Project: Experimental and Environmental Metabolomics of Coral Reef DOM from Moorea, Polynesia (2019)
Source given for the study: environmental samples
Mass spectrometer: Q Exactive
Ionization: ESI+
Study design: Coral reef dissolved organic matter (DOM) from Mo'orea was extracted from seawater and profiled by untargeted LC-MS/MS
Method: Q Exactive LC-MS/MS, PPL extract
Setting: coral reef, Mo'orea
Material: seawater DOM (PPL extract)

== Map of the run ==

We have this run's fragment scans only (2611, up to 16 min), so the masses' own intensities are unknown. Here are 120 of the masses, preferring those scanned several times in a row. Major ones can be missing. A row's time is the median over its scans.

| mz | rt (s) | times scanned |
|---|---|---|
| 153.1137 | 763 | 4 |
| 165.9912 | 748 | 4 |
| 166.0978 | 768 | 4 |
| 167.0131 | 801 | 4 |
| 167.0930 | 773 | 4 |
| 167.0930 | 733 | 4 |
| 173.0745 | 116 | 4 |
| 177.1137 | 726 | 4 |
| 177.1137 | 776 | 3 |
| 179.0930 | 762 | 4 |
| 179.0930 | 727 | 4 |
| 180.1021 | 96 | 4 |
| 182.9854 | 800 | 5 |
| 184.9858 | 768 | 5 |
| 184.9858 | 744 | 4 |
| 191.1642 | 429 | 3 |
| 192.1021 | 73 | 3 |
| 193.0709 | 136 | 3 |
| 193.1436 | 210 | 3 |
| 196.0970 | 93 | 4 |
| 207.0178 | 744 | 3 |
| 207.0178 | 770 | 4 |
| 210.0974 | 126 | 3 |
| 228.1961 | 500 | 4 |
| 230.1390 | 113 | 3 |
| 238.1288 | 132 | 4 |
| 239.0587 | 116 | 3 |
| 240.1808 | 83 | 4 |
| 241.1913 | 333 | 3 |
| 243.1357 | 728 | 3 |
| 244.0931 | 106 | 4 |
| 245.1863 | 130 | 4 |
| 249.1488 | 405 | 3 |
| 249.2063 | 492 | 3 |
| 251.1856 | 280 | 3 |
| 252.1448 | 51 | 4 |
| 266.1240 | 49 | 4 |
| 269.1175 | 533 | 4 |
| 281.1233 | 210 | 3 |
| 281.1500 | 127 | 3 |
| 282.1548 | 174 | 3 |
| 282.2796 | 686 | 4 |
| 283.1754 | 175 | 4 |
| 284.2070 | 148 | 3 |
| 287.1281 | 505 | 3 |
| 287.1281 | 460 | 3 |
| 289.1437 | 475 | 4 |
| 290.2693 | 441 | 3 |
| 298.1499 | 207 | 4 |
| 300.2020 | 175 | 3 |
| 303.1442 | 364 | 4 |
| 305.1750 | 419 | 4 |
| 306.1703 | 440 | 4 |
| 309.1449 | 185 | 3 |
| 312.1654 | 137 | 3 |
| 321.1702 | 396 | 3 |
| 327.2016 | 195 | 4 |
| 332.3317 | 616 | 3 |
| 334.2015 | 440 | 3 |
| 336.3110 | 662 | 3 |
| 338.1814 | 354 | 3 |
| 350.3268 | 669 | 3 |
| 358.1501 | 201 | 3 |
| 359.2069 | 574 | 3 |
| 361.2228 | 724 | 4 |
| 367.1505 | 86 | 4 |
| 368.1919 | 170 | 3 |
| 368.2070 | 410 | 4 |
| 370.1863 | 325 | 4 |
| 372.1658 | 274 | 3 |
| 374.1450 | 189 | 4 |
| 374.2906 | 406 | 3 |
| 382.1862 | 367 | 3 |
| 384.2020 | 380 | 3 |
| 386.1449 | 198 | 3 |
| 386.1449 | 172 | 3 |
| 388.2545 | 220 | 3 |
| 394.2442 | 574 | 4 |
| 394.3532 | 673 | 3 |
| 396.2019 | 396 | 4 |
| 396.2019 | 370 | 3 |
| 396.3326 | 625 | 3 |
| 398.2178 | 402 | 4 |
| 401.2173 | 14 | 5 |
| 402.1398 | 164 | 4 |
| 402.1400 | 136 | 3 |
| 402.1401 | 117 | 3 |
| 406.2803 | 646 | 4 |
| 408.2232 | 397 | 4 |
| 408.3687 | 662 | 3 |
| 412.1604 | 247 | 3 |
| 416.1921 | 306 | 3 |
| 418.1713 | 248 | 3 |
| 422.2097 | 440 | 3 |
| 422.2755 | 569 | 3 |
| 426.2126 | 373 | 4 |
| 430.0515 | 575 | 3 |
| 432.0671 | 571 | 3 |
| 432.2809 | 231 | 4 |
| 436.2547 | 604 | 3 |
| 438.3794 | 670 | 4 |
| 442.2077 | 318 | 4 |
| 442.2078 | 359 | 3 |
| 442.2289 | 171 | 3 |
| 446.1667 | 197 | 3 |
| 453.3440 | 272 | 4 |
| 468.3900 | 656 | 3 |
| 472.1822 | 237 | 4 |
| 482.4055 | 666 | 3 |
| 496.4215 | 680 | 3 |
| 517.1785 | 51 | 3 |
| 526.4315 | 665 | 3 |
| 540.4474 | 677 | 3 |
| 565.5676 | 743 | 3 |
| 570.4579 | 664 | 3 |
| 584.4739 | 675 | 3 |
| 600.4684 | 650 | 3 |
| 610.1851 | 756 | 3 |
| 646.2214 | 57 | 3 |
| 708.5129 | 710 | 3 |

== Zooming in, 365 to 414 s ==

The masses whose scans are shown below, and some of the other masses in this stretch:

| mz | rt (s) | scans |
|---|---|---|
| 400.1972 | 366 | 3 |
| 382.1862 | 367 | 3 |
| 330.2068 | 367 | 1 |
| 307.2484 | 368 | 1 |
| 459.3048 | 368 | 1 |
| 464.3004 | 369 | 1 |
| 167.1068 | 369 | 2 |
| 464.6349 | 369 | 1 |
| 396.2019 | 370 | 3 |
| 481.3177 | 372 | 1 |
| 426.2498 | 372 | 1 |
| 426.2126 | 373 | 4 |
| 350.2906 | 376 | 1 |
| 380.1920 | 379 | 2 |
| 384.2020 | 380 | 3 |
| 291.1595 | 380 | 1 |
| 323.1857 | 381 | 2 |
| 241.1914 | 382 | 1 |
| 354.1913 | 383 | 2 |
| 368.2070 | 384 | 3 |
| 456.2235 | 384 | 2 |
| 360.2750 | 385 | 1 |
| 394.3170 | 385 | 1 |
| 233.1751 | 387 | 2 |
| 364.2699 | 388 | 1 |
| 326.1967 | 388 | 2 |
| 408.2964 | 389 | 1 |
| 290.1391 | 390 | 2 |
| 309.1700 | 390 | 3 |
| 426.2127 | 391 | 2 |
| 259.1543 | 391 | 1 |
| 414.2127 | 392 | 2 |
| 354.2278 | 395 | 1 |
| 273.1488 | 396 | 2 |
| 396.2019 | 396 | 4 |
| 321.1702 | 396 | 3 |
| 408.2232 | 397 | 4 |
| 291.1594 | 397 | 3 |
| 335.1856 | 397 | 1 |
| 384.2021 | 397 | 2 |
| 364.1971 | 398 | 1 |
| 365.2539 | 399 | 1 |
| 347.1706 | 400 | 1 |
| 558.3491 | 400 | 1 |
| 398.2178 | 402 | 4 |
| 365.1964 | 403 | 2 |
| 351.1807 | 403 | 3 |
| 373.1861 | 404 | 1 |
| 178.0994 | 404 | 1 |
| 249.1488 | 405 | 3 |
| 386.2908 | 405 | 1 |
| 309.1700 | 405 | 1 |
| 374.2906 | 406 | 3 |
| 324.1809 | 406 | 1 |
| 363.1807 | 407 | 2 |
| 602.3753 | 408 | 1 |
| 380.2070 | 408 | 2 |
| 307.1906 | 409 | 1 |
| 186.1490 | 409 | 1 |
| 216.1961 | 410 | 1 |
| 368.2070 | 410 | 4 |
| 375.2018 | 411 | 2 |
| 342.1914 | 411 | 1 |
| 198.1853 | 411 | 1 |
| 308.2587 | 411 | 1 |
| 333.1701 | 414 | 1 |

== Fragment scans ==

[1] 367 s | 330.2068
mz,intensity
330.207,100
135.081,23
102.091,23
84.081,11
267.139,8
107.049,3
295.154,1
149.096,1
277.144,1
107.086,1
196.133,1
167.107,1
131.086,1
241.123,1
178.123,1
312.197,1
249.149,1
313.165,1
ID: [M+H]+ of C20H27NO3; a weak lead is CN(C)CC(O)COc1ccc(C(C)(C)c2ccc(O)cc2)cc1 or something close to it. (p = 0.51).
Possible structures for C20H27NO3 [M+H]+ (probability): CN(C)CC(O)COc1ccc(C(C)(C)c2ccc(O)cc2)cc1: 35% | CCNCC(O)COc1ccc(C(C)(C)c2ccc(O)cc2)cc1 (in silico): 7% | something else: 58%
Peak formulas, by exact mass: 330.207 = C20H28NO3+ precursor | 267.139 = C18H19O2+ | 149.096 = C10H13O+ | 135.081 = C9H11O+ | 107.086 = C8H11+ | 107.049 = C7H7O+ | 102.091 = C5H12NO+ | 84.081 = C5H10N+

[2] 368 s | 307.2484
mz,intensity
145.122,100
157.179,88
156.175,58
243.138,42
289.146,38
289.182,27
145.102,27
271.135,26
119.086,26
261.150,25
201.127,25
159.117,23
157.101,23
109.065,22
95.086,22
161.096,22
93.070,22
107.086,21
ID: Tentative composition C16H35O5+. This scan alone may not settle the call.

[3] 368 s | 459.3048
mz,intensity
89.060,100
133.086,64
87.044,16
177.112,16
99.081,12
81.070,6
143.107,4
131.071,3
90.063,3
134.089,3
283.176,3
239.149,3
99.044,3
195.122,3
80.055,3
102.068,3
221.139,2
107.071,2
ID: By mass alone: 133.086 C6H13O3+, 99.081 C6H11O+, 89.060 C4H9O2+, 87.044 C4H7O2+, 81.070 C6H9+.

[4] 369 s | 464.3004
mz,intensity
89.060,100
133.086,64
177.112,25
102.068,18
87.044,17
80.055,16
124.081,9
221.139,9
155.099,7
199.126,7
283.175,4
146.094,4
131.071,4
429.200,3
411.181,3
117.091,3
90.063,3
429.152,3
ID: By mass alone: 133.086 C6H13O3+, 89.060 C4H9O2+, 87.044 C4H7O2+. Candidate ion formulas, none certain: C26H42NO6+, score 0.21.

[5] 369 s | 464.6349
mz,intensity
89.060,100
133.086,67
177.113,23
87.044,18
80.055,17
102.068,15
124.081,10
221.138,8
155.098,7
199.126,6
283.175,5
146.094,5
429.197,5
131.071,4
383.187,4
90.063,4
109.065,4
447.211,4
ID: By mass alone: 133.086 C6H13O3+, 89.060 C4H9O2+, 87.044 C4H7O2+.

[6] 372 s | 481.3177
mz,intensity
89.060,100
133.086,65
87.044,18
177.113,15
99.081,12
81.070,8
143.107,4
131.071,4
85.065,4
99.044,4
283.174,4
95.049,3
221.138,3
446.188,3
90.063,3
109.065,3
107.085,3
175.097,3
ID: By mass alone: 133.086 C6H13O3+, 99.081 C6H11O+, 89.060 C4H9O2+, 87.044 C4H7O2+, 81.070 C6H9+. Candidate ion formulas, none certain: C27H45O7+, score 0.26.

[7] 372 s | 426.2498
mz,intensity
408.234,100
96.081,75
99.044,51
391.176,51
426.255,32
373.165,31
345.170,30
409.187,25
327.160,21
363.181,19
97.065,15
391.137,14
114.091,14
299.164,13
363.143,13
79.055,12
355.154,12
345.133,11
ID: Tentative composition C22H36NO7+. This scan alone may not settle the call. (p = 0.73).
Peak formulas, by exact mass: 363.181 = C20H27O6+ | 345.170 = C20H25O5+ | 327.160 = C20H23O4+ | 299.164 = C19H23O3+ | 114.091 = C6H12NO+ | 99.044 = C5H7O2+ | 97.065 = C6H9O+ | 96.081 = C6H10N+ | 79.055 = C6H7+

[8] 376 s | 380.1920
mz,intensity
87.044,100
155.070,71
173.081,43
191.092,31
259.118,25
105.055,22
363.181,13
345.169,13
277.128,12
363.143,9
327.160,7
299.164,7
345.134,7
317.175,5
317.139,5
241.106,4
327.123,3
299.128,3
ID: Likely CC(O)CC(=O)OC(C)CC(=O)OC(C)CC(=O)OC(C)CC(=O)O (C16H26O9, [M+NH4]+). (p = 0.70).
Possible structures for C16H26O9 [M+NH4]+ (probability): CC(O)CC(=O)OC(C)CC(=O)OC(C)CC(=O)OC(C)CC(=O)O: 70% | something else: 30%
Peak formulas, by exact mass: 277.128 = C12H21O7+ | 259.118 = C12H19O6+ | 191.092 = C8H15O5+ | 173.081 = C8H13O4+ | 155.070 = C8H11O3+ | 105.055 = C4H9O3+ | 87.044 = C4H7O2+

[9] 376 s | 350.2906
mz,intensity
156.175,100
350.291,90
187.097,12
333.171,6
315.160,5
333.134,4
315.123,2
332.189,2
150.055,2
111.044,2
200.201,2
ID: Candidate ion formulas, none certain: C18H40NO5+, score 0.61. If C18H40NO5+: peaks explained: 187.097 C9H15O4+, 156.175 C10H22N+.

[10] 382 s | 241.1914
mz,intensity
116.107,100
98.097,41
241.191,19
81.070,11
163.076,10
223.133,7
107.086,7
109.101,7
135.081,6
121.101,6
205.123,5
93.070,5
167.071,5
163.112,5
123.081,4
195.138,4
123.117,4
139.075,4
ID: C13H25N2O2+; most likely C13H24N2O2 as [M+H]+. No structure assigned. (p = 0.88).
Peak formulas, by exact mass: 241.191 = C13H25N2O2+ precursor | 195.138 = C12H19O2+ (CH6N2 lost) | 163.112 = C11H15O+ | 139.075 = C8H11O2+ | 123.117 = C9H15+ | 123.081 = C8H11O+ | 121.101 = C9H13+ | 116.107 = C6H14NO+ | 109.101 = C8H13+ | 107.086 = C8H11+ | 98.097 = C6H12N+ | 93.070 = C7H9+ | 81.070 = C6H9+

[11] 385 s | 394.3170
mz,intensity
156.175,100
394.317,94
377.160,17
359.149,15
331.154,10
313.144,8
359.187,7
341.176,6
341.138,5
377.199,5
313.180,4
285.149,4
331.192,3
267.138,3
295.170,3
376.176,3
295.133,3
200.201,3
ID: By mass alone: 156.175 C10H22N+. Candidate ion formulas, none certain: C20H44NO6+, score 0.16.

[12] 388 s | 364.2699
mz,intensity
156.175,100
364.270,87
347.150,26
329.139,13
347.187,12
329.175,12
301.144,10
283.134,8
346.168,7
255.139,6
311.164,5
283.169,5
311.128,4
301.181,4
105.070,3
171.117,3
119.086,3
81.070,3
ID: Tentative composition C18H38NO6+. This ion alone may not settle the call. (p = 0.83).
Peak formulas, by exact mass: 364.270 = C18H38NO6+ precursor | 156.175 = C10H22N+

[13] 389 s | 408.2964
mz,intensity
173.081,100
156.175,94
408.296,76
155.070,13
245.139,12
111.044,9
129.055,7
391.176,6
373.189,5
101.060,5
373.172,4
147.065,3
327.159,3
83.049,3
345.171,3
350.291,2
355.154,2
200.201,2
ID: Tentative composition C20H42NO7+. (p = 0.51).
Peak formulas, by exact mass: 408.296 = C20H42NO7+ precursor | 173.081 = C8H13O4+ | 156.175 = C10H22N+ | 155.070 = C8H11O3+ | 129.055 = C6H9O3+ | 111.044 = C6H7O2+ | 101.060 = C5H9O2+

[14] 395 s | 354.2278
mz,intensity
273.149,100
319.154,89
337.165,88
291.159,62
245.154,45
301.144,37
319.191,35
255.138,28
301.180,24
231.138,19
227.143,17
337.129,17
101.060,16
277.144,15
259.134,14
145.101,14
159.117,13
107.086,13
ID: C19H32NO5+; most likely C19H28O5 as [M+NH4]+. No structure assigned. (p = 0.75).
Peak formulas, by exact mass: 319.191 = C19H27O4+ (H2O + NH3 lost) | 301.180 = C19H25O3+ (2 H2O + NH3 lost) | 291.159 = C17H23O4+ | 277.144 = C16H21O4+ | 273.149 = C17H21O3+ | 259.134 = C16H19O3+ | 255.138 = C17H19O2+ | 245.154 = C16H21O2+ | 227.143 = C16H19O+ | 159.117 = C12H15+ | 145.101 = C11H13+ | 107.086 = C8H11+ | 101.060 = C5H9O2+

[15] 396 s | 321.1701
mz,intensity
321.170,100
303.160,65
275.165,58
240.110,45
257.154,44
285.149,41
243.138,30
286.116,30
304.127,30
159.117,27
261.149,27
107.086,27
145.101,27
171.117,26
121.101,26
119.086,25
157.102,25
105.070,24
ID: C18H25O5+; most likely C18H24O5 as [M+H]+. No structure assigned. (p = 0.89).
Peak formulas, by exact mass: 321.170 = C18H25O5+ precursor | 303.160 = C18H23O4+ (H2O lost) | 285.149 = C18H21O3+ (2 H2O lost) | 275.165 = C17H23O3+ (CH2O2 lost) | 261.149 = C16H21O3+ (C2H4O2 lost) | 257.154 = C17H21O2+ (CH2O2 + H2O lost) | 243.138 = C16H19O2+ (C2H6O3 lost) | 171.117 = C13H15+ | 159.117 = C12H15+ | 157.102 = C12H13+ | 145.101 = C11H13+ | 121.101 = C9H13+ | 119.086 = C9H11+ | 107.086 = C8H11+ | 105.070 = C8H9+

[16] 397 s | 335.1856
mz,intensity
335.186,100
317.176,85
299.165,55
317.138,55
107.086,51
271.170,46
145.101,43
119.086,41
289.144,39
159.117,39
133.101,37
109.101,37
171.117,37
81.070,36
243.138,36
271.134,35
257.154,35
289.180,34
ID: C19H27O5+; most likely C19H26O5 as [M+H]+. No structure assigned. (p = 0.70).
Peak formulas, by exact mass: 335.186 = C19H27O5+ precursor | 317.176 = C19H25O4+ (H2O lost) | 299.165 = C19H23O3+ (2 H2O lost) | 289.180 = C18H25O3+ (CH2O2 lost) | 289.144 = C17H21O4+ (C2H6O lost) | 271.170 = C18H23O2+ (CH2O2 + H2O lost) | 271.134 = C17H19O3+ | 257.154 = C17H21O2+ (C2H6O3 lost) | 243.138 = C16H19O2+ (C3H8O3 lost) | 171.117 = C13H15+ | 159.117 = C12H15+ | 145.101 = C11H13+ | 133.101 = C10H13+ | 119.086 = C9H11+ | 109.101 = C8H13+ | 107.086 = C8H11+ | 81.070 = C6H9+

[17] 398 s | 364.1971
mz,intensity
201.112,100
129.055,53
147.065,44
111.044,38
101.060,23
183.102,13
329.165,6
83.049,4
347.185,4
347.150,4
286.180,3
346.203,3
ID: [M+NH4]+ of C16H26O8; a weak lead is 6-[4-(5-carboxypentanoyloxy)butoxy]-6-oxohexanoic acid, O=C(O)CCCCC(=O)OCCCCOC(=O)CCCCC(=O)O or something close to it. (p = 0.51). Likely class: Carboxylic acids and derivatives.
Possible structures for C16H26O8 [M+NH4]+ (probability): 6-[4-(5-carboxypentanoyloxy)butoxy]-6-oxohexanoic acid, O=C(O)CCCCC(=O)OCCCCOC(=O)CCCCC(=O)O: 41% | 6-[3-(5-carboxypentanoyloxy)butoxy]-6-oxohexanoic acid, CC(CCOC(=O)CCCCC(=O)O)OC(=O)CCCCC(=O)O: 15% | something else: 44%
Peak formulas, by exact mass: 201.112 = C10H17O4+ | 183.102 = C10H15O3+ | 147.065 = C6H11O4+ | 129.055 = C6H9O3+ | 111.044 = C6H7O2+ | 101.060 = C5H9O2+ | 83.049 = C5H7O+

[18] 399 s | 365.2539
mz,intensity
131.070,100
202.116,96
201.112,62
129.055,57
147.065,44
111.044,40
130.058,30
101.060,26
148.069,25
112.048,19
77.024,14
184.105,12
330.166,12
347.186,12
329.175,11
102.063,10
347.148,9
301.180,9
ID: By mass alone: 147.065 C6H11O4+, 131.070 C6H11O3+, 129.055 C6H9O3+, 111.044 C6H7O2+, 101.060 C5H9O2+, 77.024 C2H5O3+.

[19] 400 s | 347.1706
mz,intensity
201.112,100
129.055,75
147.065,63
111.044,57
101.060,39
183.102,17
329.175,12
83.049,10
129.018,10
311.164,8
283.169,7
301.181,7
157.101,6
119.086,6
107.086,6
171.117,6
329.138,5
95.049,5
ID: Appears at about the same time as scan 17, and together they fit one molecule, C16H26O8, as [M+NH4]+ there and [M+H]+ here. So this ion is probably C16H27O8+.
Possible structures for C16H26O8 [M+H]+ (probability): 6-[4-(5-carboxypentanoyloxy)butoxy]-6-oxohexanoic acid, O=C(O)CCCCC(=O)OCCCCOC(=O)CCCCC(=O)O: 40% | 6-[3-(5-carboxypentanoyloxy)butoxy]-6-oxohexanoic acid, CC(CCOC(=O)CCCCC(=O)O)OC(=O)CCCCC(=O)O: 15% | CC(COC(=O)CCCCC(=O)O)COC(=O)CCCCC(=O)O: 5% | something else: 40%
Peak formulas, by exact mass: 201.112 = C10H17O4+ | 183.102 = C10H15O3+ | 171.117 = C13H15+ | 157.101 = C12H13+ | 147.065 = C6H11O4+ | 129.055 = C6H9O3+ | 129.018 = C5H5O4+ | 119.086 = C9H11+ | 111.044 = C6H7O2+ | 107.086 = C8H11+ | 101.060 = C5H9O2+ | 95.049 = C6H7O+ | 83.049 = C5H7O+

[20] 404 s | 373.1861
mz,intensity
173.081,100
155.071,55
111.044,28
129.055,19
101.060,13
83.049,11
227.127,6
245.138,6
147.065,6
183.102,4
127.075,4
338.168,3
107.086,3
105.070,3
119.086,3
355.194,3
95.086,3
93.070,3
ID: C18H29O8+; most likely C18H28O8 as [M+H]+. No structure assigned. (p = 0.85).
Possible structures for C18H28O8 [M+H]+ (probability): O=C1CCCCC(=O)OCCOC(=O)CCCCC(=O)OCCCCO1 (in silico): 12% | O=C1CCCCC(=O)OCCCCOC(=O)CCC(=O)OCCCCO1 (in silico): 3% | something else: 85%
Peak formulas, by exact mass: 245.138 = C12H21O5+ | 227.127 = C12H19O4+ | 183.102 = C10H15O3+ | 173.081 = C8H13O4+ | 155.071 = C8H11O3+ | 147.065 = C6H11O4+ | 129.055 = C6H9O3+ | 127.075 = C7H11O2+ | 111.044 = C6H7O2+ | 101.060 = C5H9O2+ | 83.049 = C5H7O+

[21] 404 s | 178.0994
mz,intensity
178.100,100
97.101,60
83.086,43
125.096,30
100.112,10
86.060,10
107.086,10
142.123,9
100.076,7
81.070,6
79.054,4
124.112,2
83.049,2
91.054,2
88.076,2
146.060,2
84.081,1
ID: Tentatively 8-chlorooctanamide, NC(=O)CCCCCCCCl (C8H16ClNO, [M+H]+). (p = 0.64). Likely class: Fatty Acyls.
Possible structures for C8H16ClNO [M+H]+ (probability): 8-chlorooctanamide, NC(=O)CCCCCCCCl: 64% | something else: 36%
Peak formulas, by exact mass: 178.100 = C8H17ClNO+ precursor | 142.123 = C8H16NO+ (HCl lost) | 100.112 = C6H14N+ (C2H3ClO lost) | 100.076 = C5H10NO+ (C3H7Cl lost) | 97.101 = C7H13+ (CH4ClNO lost) | 86.060 = C4H8NO+ (C4H9Cl lost) | 83.086 = C6H11+ (C2H6ClNO lost) | 81.070 = C6H9+ | 79.054 = C6H7+

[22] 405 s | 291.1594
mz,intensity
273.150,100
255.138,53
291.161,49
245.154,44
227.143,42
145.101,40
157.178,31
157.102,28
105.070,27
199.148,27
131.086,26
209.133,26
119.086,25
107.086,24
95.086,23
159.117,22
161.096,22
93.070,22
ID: Composition C17H23O4+; not identified further. (p = 1.00).
Peak formulas, by exact mass: 291.161 = C17H23O4+ precursor | 255.138 = C17H19O2+ (2 H2O lost) | 245.154 = C16H21O2+ (CH2O2 lost) | 227.143 = C16H19O+ (CH2O2 + H2O lost) | 209.133 = C16H17+ | 199.148 = C15H19+ (C2H4O4 lost) | 161.096 = C11H13O+ | 159.117 = C12H15+ | 157.102 = C12H13+ | 145.101 = C11H13+ | 131.086 = C10H11+ | 119.086 = C9H11+ | 107.086 = C8H11+ | 105.070 = C8H9+ | 95.086 = C7H11+ | 93.070 = C7H9+

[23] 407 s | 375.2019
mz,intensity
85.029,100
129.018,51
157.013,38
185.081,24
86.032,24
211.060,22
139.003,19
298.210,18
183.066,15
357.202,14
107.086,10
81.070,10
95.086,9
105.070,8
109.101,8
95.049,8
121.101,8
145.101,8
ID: C18H31O8+; most likely C18H30O8 as [M+H]+. No structure assigned. (p = 0.88). Likely class: Carboxylic acids and derivatives.
Peak formulas, by exact mass: 185.081 = C9H13O4+ | 183.066 = C9H11O4+ | 157.013 = C6H5O5+ | 145.101 = C11H13+ | 129.018 = C5H5O4+ | 121.101 = C9H13+ | 109.101 = C8H13+ | 107.086 = C8H11+ | 105.070 = C8H9+ | 95.086 = C7H11+ | 95.049 = C6H7O+ | 85.029 = C4H5O2+ | 81.070 = C6H9+

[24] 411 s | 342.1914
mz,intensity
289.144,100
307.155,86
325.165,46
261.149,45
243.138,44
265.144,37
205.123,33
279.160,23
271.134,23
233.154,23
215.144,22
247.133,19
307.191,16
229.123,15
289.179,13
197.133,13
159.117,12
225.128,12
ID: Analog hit: a known compound | C=C1C(=O)OC2C1CCC(C)C1(CCC(=O)O1)C2(C)O | [M+NH4]+ | delta +44.0262 | +C2H4O. So [M+NH4]+ of C17H24O6. The link is tentative.
Peak formulas, by exact mass: 325.165 = C17H25O6+ (NH3 lost) | 307.155 = C17H23O5+ (H2O + NH3 lost) | 289.144 = C17H21O4+ (2 H2O + NH3 lost) | 279.160 = C16H23O4+ (CH5NO2 lost) | 271.134 = C17H19O3+ | 265.144 = C15H21O4+ (C2H7NO2 lost) | 261.149 = C16H21O3+ | 247.133 = C15H19O3+ | 243.138 = C16H19O2+ | 233.154 = C15H21O2+ | 229.123 = C15H17O2+ | 225.128 = C16H17O+ | 215.144 = C15H19O+ | 205.123 = C13H17O2+ | 159.117 = C12H15+

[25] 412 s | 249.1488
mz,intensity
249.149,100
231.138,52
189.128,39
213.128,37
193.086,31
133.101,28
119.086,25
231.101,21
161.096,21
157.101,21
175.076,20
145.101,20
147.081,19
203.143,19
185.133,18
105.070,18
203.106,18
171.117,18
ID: C15H21O3+; most likely C15H20O3 as [M+H]+. No structure assigned. (p = 0.86).
Peak formulas, by exact mass: 249.149 = C15H21O3+ precursor | 231.138 = C15H19O2+ (H2O lost) | 213.128 = C15H17O+ (2 H2O lost) | 203.143 = C14H19O+ (CH2O2 lost) | 203.106 = C13H15O2+ (C2H6O lost) | 193.086 = C11H13O3+ (C4H8 lost) | 189.128 = C13H17O+ (C2H4O2 lost) | 185.133 = C14H17+ (CH2O2 + H2O lost) | 175.076 = C11H11O2+ (C4H10O lost) | 171.117 = C13H15+ (C2H6O3 lost) | 161.096 = C11H13O+ (C4H8O2 lost) | 157.101 = C12H13+ (C3H8O3 lost) | 147.081 = C10H11O+ | 145.101 = C11H13+ | 133.101 = C10H13+ | 119.086 = C9H11+ | 105.070 = C8H9+

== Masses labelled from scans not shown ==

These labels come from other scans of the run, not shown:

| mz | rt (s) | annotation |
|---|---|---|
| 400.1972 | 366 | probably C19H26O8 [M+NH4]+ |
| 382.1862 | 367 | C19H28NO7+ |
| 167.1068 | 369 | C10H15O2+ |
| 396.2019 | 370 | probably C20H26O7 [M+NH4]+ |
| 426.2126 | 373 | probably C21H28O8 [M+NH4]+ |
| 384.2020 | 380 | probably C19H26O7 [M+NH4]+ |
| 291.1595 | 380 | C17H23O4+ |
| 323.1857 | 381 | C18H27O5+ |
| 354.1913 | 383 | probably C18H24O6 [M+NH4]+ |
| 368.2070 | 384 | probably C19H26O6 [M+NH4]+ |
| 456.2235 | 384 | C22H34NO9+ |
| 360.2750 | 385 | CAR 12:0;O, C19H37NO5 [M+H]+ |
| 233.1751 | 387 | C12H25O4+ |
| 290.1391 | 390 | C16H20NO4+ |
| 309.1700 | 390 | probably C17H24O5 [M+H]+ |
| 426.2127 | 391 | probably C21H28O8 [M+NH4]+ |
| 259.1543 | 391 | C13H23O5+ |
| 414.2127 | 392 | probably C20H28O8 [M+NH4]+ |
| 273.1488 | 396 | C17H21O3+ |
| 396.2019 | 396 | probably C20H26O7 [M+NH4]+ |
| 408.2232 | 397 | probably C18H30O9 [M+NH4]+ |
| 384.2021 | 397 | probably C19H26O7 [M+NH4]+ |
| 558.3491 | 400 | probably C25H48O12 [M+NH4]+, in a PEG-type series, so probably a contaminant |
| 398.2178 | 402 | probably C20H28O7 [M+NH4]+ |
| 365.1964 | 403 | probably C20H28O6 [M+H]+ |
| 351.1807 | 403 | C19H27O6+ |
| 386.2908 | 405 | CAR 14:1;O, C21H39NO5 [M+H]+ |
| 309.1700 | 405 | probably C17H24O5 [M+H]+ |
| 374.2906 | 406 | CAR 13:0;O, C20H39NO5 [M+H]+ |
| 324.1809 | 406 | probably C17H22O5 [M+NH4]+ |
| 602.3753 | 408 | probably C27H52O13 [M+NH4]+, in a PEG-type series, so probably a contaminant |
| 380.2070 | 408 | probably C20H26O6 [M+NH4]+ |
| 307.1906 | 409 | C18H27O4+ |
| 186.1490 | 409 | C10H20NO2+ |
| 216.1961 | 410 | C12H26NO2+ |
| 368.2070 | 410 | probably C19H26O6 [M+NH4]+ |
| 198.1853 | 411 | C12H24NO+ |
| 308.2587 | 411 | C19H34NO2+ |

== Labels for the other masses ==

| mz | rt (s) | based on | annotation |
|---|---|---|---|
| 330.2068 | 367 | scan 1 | tentatively CN(C)CC(O)COc1ccc(C(C)(C)c2ccc(O)cc2)cc1 or an isomer, C20H27NO3 [M+H]+, usually a lab contaminant |
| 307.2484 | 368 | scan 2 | tentatively C16H35O5+ |
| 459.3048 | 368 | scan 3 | unknown |
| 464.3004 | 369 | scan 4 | unknown |
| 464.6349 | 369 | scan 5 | unknown |
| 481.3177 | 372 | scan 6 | unknown |
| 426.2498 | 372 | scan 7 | tentatively C22H36NO7+ |
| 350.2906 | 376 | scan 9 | unknown |
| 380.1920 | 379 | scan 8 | likely CC(O)CC(=O)OC(C)CC(=O)OC(C)CC(=O)OC(C)CC(=O)O, C16H26O9 [M+NH4]+ |
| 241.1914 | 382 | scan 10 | probably C13H24N2O2 [M+H]+ |
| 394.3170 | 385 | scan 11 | unknown |
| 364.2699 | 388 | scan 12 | tentatively C18H38NO6+ |
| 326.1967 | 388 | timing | probably [M+NH4]+ of the molecule that gives 309.1700 (C17H24O5) |
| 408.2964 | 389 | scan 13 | tentatively C20H42NO7+ |
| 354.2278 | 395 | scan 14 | probably C19H28O5 [M+NH4]+ |
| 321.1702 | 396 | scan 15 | probably C18H24O5 [M+H]+ |
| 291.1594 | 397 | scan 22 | C17H23O4+ |
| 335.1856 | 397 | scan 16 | probably C19H26O5 [M+H]+ |
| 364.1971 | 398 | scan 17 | tentatively 6-[4-(5-carboxypentanoyloxy)butoxy]-6-oxohexanoic acid or an isomer, C16H26O8 [M+NH4]+, usually a lab contaminant |
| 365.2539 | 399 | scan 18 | unknown |
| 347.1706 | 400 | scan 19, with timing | probably [M+H]+ of the molecule that gives 364.1971 (C16H26O8), usually a lab contaminant |
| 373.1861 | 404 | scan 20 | probably C18H28O8 [M+H]+ |
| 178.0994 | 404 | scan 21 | tentatively 8-chlorooctanamide, C8H16ClNO [M+H]+ |
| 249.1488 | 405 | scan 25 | probably C15H20O3 [M+H]+ |
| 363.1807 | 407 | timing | probably [M+H]+ of the molecule that gives 380.2070 (C20H26O6) |
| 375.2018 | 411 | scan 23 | probably C18H30O8 [M+H]+ |
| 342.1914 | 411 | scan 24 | probably C17H24O6 [M+NH4]+ |
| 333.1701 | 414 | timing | probably [M+H-H2O]+ of the molecule that gives 368.2070 (C19H26O6) |

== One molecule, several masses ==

- At 390 s, 2 masses probably come from one molecule, C17H24O5: 309.1700 [M+H]+ and 326.1967 [M+NH4]+.
- At 398 s, 2 masses probably come from one molecule, tentatively 6-[4-(5-carboxypentanoyloxy)butoxy]-6-oxohexanoic acid or an isomer (C16H26O8), usually a lab contaminant: 364.1971 [M+NH4]+ and 347.1706 [M+H]+.
- At 408 s, 2 masses probably come from one molecule, C20H26O6: 380.2070 [M+NH4]+ and 363.1807 [M+H]+.
- At 410 s, 2 masses probably come from one molecule, C19H26O6: 368.2070 [M+NH4]+ and 333.1701 [M+H-H2O]+.